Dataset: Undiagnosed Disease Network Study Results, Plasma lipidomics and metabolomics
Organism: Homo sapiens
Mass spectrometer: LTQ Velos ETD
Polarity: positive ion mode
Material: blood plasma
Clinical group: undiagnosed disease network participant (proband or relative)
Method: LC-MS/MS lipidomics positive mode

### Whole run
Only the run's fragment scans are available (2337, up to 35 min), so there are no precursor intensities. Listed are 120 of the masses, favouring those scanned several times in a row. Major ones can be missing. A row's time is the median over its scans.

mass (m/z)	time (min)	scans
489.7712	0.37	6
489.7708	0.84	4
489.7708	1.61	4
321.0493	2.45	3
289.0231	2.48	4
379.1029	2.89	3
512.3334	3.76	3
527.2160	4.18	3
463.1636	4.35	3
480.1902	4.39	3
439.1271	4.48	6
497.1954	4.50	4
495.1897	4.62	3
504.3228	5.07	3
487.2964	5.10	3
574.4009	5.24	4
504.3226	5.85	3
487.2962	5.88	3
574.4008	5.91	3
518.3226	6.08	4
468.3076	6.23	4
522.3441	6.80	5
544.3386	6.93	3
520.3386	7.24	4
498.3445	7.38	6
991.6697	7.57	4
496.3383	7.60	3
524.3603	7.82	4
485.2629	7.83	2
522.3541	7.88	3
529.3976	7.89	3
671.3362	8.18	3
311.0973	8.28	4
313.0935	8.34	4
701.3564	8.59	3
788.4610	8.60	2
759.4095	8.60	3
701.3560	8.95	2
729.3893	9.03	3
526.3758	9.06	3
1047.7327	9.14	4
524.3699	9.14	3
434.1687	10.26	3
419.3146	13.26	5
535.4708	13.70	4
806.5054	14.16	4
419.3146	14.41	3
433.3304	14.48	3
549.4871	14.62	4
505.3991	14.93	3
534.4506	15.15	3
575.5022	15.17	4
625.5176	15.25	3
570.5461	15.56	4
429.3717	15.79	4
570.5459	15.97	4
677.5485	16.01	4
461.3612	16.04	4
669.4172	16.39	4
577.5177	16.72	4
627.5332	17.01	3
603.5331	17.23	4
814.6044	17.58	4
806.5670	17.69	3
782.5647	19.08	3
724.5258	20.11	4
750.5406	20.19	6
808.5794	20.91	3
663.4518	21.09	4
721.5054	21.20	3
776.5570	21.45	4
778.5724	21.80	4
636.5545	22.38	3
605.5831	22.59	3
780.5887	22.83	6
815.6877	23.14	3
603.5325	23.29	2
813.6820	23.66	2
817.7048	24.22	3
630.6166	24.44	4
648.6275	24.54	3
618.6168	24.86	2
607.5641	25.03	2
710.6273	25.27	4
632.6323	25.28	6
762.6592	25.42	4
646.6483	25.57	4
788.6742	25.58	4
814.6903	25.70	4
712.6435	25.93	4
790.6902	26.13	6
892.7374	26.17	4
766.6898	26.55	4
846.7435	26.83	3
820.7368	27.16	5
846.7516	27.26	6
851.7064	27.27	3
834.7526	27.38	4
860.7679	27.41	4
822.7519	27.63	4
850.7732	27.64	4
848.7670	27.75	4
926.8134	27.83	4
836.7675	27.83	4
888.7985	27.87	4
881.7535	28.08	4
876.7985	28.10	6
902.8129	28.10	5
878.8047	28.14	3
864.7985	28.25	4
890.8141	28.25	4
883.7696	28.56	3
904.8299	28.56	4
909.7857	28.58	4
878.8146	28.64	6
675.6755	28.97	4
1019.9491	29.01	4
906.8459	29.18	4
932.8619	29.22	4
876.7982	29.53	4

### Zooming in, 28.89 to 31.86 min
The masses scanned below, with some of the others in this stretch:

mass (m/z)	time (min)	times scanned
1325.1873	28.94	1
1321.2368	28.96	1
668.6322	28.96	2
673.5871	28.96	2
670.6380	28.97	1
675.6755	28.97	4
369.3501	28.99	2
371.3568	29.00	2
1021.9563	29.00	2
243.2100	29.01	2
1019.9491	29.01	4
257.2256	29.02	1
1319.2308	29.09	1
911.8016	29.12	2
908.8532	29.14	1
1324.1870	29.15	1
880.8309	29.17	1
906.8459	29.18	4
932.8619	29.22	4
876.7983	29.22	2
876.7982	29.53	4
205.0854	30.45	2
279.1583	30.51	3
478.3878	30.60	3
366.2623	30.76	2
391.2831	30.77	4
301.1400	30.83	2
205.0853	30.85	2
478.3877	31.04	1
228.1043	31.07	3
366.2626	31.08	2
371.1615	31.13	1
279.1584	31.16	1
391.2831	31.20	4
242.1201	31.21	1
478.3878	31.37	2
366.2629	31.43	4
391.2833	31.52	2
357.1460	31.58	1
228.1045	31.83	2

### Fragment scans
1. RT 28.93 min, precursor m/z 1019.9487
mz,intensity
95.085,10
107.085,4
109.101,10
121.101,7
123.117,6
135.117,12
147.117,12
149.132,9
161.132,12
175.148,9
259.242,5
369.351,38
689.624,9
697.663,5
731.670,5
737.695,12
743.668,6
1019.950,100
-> C72H123O2+; most likely C72H122O2 as [M+H]+. No structure assigned. A better scan would help confirm this.
Structure candidates for C72H122O2 [M+H]+, most likely first: CC(C)CCCC(C)C1CCC2C3CC=C4CC(CCCCCCCCC=CCCCCCCCC(=O)OC5CCC6(C)C(=CCC7C6CCC6(C)C(C(C)CCCC(C)C)CCC76)C5)CCC4(C)C3CCC12C: 0.25; other: 0.75
Assigned peaks: 95.085 C7H11+; 107.085 C8H11+; 109.101 C8H13+; 121.101 C9H13+; 123.117 C9H15+; 135.117 C10H15+; 147.117 C11H15+; 149.132 C11H17+; 161.132 C12H17+; 175.148 C13H19+; 259.242 C19H31+; 369.351 C27H45+; 689.624 C48H81O2+; 697.663 C51H85+; 731.670 C51H87O2+; 737.695 C54H89+; 743.668 C52H87O2+; 1019.950 C72H123O2+ (precursor)

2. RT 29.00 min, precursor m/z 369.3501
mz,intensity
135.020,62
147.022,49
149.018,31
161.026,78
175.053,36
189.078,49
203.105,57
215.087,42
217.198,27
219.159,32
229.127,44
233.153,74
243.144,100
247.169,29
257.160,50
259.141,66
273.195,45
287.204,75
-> Ion formula C27H45+; adduct and structure open. A better scan would help confirm this. Some main peaks are unassigned, so the spectrum may be mixed.

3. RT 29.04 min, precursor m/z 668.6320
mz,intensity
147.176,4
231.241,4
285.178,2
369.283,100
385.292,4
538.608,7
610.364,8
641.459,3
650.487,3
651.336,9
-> Ion formula C45H82NO2+; adduct and structure open. A better scan would help confirm this. Some main peaks are unassigned, so the spectrum may be mixed.

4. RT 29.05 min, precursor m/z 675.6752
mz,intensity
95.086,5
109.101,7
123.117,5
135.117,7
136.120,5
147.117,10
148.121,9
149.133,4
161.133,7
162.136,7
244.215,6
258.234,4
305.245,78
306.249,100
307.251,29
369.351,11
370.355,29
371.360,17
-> Fragments with one fitting formula: 161.133 C12H17+, 135.117 C10H15+, 109.101 C8H13+. No confident formula. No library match.

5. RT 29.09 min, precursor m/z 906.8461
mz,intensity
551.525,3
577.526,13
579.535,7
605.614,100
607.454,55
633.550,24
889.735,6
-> Ion formula probably C57H112NO6+. A better scan would help confirm this.

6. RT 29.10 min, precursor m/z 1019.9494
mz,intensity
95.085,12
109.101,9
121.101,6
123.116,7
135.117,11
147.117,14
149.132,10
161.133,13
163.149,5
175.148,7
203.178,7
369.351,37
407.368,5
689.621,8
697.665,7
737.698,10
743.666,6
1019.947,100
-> Ion formula probably C72H123O2+.
Structure candidates for C72H122O2 [M+H]+, most likely first: CC(C)CCCC(C)C1CCC2C3CC=C4CC(CCCCCCCCC=CCCCCCCCC(=O)OC5CCC6(C)C(=CCC7C6CCC6(C)C(C(C)CCCC(C)C)CCC76)C5)CCC4(C)C3CCC12C: 0.40; other: 0.60
Assigned peaks: 95.085 C7H11+; 109.101 C8H13+; 121.101 C9H13+; 123.116 C9H15+; 135.117 C10H15+; 147.117 C11H15+; 149.132 C11H17+; 161.133 C12H17+; 175.148 C13H19+; 369.351 C27H45+; 407.368 C30H47+; 689.621 C48H81O2+; 697.665 C51H85+; 737.698 C54H89+; 1019.947 C72H123O2+ (precursor)

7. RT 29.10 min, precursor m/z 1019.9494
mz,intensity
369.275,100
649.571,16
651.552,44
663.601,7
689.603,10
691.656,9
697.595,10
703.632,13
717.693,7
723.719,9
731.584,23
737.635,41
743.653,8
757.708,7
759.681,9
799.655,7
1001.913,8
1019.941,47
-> Ion formula probably C72H123O2+. A better scan would help confirm this.

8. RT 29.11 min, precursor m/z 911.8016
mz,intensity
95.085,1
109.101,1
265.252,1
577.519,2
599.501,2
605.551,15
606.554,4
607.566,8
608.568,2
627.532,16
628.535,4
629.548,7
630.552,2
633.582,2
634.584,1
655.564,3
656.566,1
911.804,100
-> C57H108NaO6+; most likely C57H108O6 as [M+Na]+. No structure assigned. Class: Glycerolipids.
Assigned peaks: 95.085 C7H11+; 109.101 C8H13+; 265.252 C18H33O+; 577.519 C37H69O4+; 599.501 C37H68NaO4+; 605.551 C39H73O4+; 607.566 C39H75O4+; 627.532 C39H72NaO4+; 633.582 C41H77O4+; 655.564 C41H76NaO4+; 911.804 C57H108NaO6+ (precursor)

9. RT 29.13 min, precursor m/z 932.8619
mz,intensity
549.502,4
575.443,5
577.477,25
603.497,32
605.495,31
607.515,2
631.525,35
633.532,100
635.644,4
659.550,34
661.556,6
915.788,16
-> Ion formula probably C59H114NO6+. Some main peaks are unassigned, so the spectrum may be mixed.

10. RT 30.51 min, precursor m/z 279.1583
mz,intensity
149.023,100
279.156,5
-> C16H23O4+; most likely C16H22O4 as [M+H]+. No structure assigned. Class: Benzene and substituted derivatives.
Structure candidates for C16H22O4 [M+H]+, most likely first: Dibutyl phthalate, CCCCOC(=O)c1ccccc1C(=O)OCCCC: 0.27; Diisobutyl phthalate, CC(C)COC(=O)c1ccccc1C(=O)OCC(C)C: 0.05; Octyl hydrogen phthalate, CCCCCCCCOC(=O)c1ccccc1C(=O)O: 0.05; other: 0.63
Assigned peaks: 149.023 C8H5O3+ loss of C8H18O; 279.156 C16H23O4+ (precursor)

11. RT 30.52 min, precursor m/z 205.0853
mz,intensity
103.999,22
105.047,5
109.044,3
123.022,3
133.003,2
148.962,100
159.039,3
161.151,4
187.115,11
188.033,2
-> Ion formula probably C12H13O3+. A better scan would help confirm this. Some main peaks are unassigned, so the spectrum may be mixed.

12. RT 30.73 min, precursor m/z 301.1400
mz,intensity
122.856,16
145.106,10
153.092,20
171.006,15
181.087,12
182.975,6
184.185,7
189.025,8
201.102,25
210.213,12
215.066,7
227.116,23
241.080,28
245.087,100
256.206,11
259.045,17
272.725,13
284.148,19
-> Ion formula probably C16H22NaO4+. A better scan would help confirm this.

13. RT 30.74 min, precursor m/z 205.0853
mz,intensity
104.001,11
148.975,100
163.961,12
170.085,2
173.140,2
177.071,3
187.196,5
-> Ion formula probably C12H13O3+. A better scan would help confirm this. Some main peaks are unassigned, so the spectrum may be mixed.

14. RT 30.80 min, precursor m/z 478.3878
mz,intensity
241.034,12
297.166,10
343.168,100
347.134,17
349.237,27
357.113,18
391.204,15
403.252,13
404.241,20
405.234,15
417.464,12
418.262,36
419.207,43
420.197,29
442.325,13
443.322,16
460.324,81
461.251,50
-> Ion formula probably C29H52NO4+. A better scan would help confirm this. Some main peaks are unassigned, so the spectrum may be mixed.

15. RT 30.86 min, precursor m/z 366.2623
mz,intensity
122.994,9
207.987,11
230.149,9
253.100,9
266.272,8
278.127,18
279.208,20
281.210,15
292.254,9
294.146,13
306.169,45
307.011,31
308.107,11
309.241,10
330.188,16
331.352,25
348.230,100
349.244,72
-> Ion formula probably C21H36NO4+. Some main peaks are unassigned, so the spectrum may be mixed.

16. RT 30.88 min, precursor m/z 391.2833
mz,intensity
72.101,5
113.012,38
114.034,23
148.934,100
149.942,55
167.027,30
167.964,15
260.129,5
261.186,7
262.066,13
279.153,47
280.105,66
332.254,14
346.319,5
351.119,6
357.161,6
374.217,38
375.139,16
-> Ion formula probably C24H39O4+. Some main peaks are unassigned, so the spectrum may be mixed.

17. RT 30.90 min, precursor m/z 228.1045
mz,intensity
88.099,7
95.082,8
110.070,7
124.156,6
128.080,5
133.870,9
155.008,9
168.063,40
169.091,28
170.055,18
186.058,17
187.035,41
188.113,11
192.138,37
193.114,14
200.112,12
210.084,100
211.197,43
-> Losses from the precursor: C3H6 to 186.058. No confident formula. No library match.

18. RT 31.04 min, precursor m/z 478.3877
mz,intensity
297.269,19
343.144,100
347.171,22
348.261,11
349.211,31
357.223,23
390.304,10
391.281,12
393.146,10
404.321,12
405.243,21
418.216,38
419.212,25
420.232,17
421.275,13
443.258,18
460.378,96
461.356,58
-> Ion formula probably C29H52NO4+. Some main peaks are unassigned, so the spectrum may be mixed.

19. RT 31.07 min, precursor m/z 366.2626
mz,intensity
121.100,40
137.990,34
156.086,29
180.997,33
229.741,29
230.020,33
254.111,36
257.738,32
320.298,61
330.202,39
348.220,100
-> Ion formula probably C21H36NO4+. A better scan would help confirm this.

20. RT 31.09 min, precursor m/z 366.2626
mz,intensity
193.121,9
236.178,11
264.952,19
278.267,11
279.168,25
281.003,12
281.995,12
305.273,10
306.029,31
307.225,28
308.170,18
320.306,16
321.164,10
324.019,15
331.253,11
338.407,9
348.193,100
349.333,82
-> Ion formula probably C21H36NO4+. Some main peaks are unassigned, so the spectrum may be mixed.

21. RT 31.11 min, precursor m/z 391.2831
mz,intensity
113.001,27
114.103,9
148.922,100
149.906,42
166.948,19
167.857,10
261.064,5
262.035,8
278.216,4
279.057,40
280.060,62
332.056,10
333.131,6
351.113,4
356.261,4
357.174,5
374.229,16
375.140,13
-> Ion formula probably C24H39O4+. A better scan would help confirm this. Some main peaks are unassigned, so the spectrum may be mixed.

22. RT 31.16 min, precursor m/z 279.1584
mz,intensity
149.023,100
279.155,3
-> C16H23O4+; most likely C16H22O4 as [M+H]+. No structure assigned. Class: Benzene and substituted derivatives.
Structure candidates for C16H22O4 [M+H]+, most likely first: Dibutyl phthalate, CCCCOC(=O)c1ccccc1C(=O)OCCCC: 0.27; Diisobutyl phthalate, CC(C)COC(=O)c1ccccc1C(=O)OCC(C)C: 0.06; Octyl hydrogen phthalate, CCCCCCCCOC(=O)c1ccccc1C(=O)O: 0.05; other: 0.62
Assigned peaks: 149.023 C8H5O3+ loss of C8H18O

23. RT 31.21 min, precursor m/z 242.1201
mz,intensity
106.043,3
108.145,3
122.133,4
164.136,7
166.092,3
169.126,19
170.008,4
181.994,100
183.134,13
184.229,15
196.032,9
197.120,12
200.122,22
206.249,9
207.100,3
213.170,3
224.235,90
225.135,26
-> Ion formula probably C12H20NO2S+. A better scan would help confirm this. Some main peaks are unassigned, so the spectrum may be mixed.

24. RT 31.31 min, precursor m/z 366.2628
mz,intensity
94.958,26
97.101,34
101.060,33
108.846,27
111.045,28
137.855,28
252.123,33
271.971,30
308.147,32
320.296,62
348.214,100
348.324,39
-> Ion formula probably C21H36NO4+.

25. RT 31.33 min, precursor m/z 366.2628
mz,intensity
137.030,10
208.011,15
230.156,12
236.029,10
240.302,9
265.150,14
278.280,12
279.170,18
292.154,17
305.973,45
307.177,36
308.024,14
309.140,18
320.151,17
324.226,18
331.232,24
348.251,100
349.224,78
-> Ion formula C21H36NO4+; adduct and structure open. Some main peaks are unassigned, so the spectrum may be mixed.

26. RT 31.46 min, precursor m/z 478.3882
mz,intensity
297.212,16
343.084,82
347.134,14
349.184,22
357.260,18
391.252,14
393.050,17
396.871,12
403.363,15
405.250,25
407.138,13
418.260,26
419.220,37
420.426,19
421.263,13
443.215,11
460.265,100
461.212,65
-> Ion formula probably C29H52NO4+. A better scan would help confirm this. Some main peaks are unassigned, so the spectrum may be mixed.

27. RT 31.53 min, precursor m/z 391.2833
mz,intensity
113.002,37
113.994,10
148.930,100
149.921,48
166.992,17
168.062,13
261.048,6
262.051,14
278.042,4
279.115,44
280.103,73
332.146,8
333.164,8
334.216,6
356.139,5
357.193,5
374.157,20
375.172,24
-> Ion formula probably C24H39O4+. A better scan would help confirm this. Some main peaks are unassigned, so the spectrum may be mixed.

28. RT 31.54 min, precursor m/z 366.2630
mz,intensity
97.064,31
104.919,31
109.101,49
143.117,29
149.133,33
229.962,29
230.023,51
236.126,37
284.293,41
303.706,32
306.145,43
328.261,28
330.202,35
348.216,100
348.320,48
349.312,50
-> Ion formula probably C21H36NO4+. A better scan would help confirm this.

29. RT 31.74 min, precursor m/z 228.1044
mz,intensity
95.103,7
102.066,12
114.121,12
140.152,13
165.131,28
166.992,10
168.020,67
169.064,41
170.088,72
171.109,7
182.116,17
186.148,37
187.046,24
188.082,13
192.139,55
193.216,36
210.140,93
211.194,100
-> No confident formula. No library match.

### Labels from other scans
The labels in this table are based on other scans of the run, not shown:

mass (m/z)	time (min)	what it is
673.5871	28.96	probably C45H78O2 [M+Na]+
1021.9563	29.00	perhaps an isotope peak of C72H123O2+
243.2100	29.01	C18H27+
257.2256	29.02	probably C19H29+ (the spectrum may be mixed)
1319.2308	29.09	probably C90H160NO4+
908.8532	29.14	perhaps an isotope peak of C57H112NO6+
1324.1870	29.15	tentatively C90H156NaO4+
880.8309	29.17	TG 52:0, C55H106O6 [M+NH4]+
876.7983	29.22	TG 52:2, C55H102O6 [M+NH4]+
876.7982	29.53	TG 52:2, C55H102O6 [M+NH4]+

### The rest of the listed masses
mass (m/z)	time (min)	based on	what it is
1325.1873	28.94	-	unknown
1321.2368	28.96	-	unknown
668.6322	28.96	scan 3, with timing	probably [M+NH4]+ of the molecule that gives 673.5871 (C45H78O2)
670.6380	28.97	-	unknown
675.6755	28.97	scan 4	unknown
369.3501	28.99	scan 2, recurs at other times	probably C27H45+ (the spectrum may be mixed) (perhaps background, or a peak's tail)
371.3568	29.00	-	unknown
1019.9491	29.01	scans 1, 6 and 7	probably C72H122O2 [M+H]+
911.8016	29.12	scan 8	probably C57H108O6 [M+Na]+
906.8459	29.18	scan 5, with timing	probably [M+NH4]+ of the molecule that gives 911.8016 (C57H108O6)
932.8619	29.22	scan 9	tentatively C59H114NO6+ (the spectrum may be mixed)
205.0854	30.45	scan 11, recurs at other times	tentatively C12H13O3+ (the spectrum may be mixed) (perhaps background, or a peak's tail)
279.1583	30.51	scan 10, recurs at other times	probably C16H22O4 [M+H]+ (perhaps background, or a peak's tail)
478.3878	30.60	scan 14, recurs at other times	tentatively C29H52NO4+ (the spectrum may be mixed) (perhaps background, or a peak's tail)
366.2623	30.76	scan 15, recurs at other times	tentatively C21H36NO4+ (the spectrum may be mixed) (perhaps background, or a peak's tail)
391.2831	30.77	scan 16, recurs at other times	tentatively C24H39O4+ (the spectrum may be mixed) (perhaps background, or a peak's tail)
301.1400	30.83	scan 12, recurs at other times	tentatively C16H22NaO4+ (perhaps background, or a peak's tail)
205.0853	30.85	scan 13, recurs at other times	tentatively C12H13O3+ (the spectrum may be mixed) (perhaps background, or a peak's tail)
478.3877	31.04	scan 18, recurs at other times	tentatively C29H52NO4+ (the spectrum may be mixed) (perhaps background, or a peak's tail)
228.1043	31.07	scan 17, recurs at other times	unknown (perhaps background, or a peak's tail)
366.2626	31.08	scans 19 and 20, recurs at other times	tentatively C21H36NO4+ (perhaps background, or a peak's tail)
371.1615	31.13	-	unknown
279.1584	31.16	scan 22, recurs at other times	probably C16H22O4 [M+H]+ (perhaps background, or a peak's tail)
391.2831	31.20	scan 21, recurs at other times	tentatively C24H39O4+ (the spectrum may be mixed) (perhaps background, or a peak's tail)
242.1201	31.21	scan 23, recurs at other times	tentatively C12H20NO2S+ (the spectrum may be mixed) (perhaps background, or a peak's tail)
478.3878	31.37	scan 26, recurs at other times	tentatively C29H52NO4+ (the spectrum may be mixed) (perhaps background, or a peak's tail)
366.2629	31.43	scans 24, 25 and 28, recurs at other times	tentatively C21H36NO4+ (perhaps background, or a peak's tail)
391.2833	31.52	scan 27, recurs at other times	tentatively C24H39O4+ (the spectrum may be mixed) (perhaps background, or a peak's tail)
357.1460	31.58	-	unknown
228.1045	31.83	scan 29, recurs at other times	unknown (perhaps background, or a peak's tail)

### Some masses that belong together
- At 28.96 min, 2 masses probably come from one molecule, C45H78O2: 673.5871 [M+Na]+ and 668.6322 [M+NH4]+.
- At 29.12 min, 2 masses probably come from one molecule, C57H108O6: 911.8016 [M+Na]+ and 906.8459 [M+NH4]+.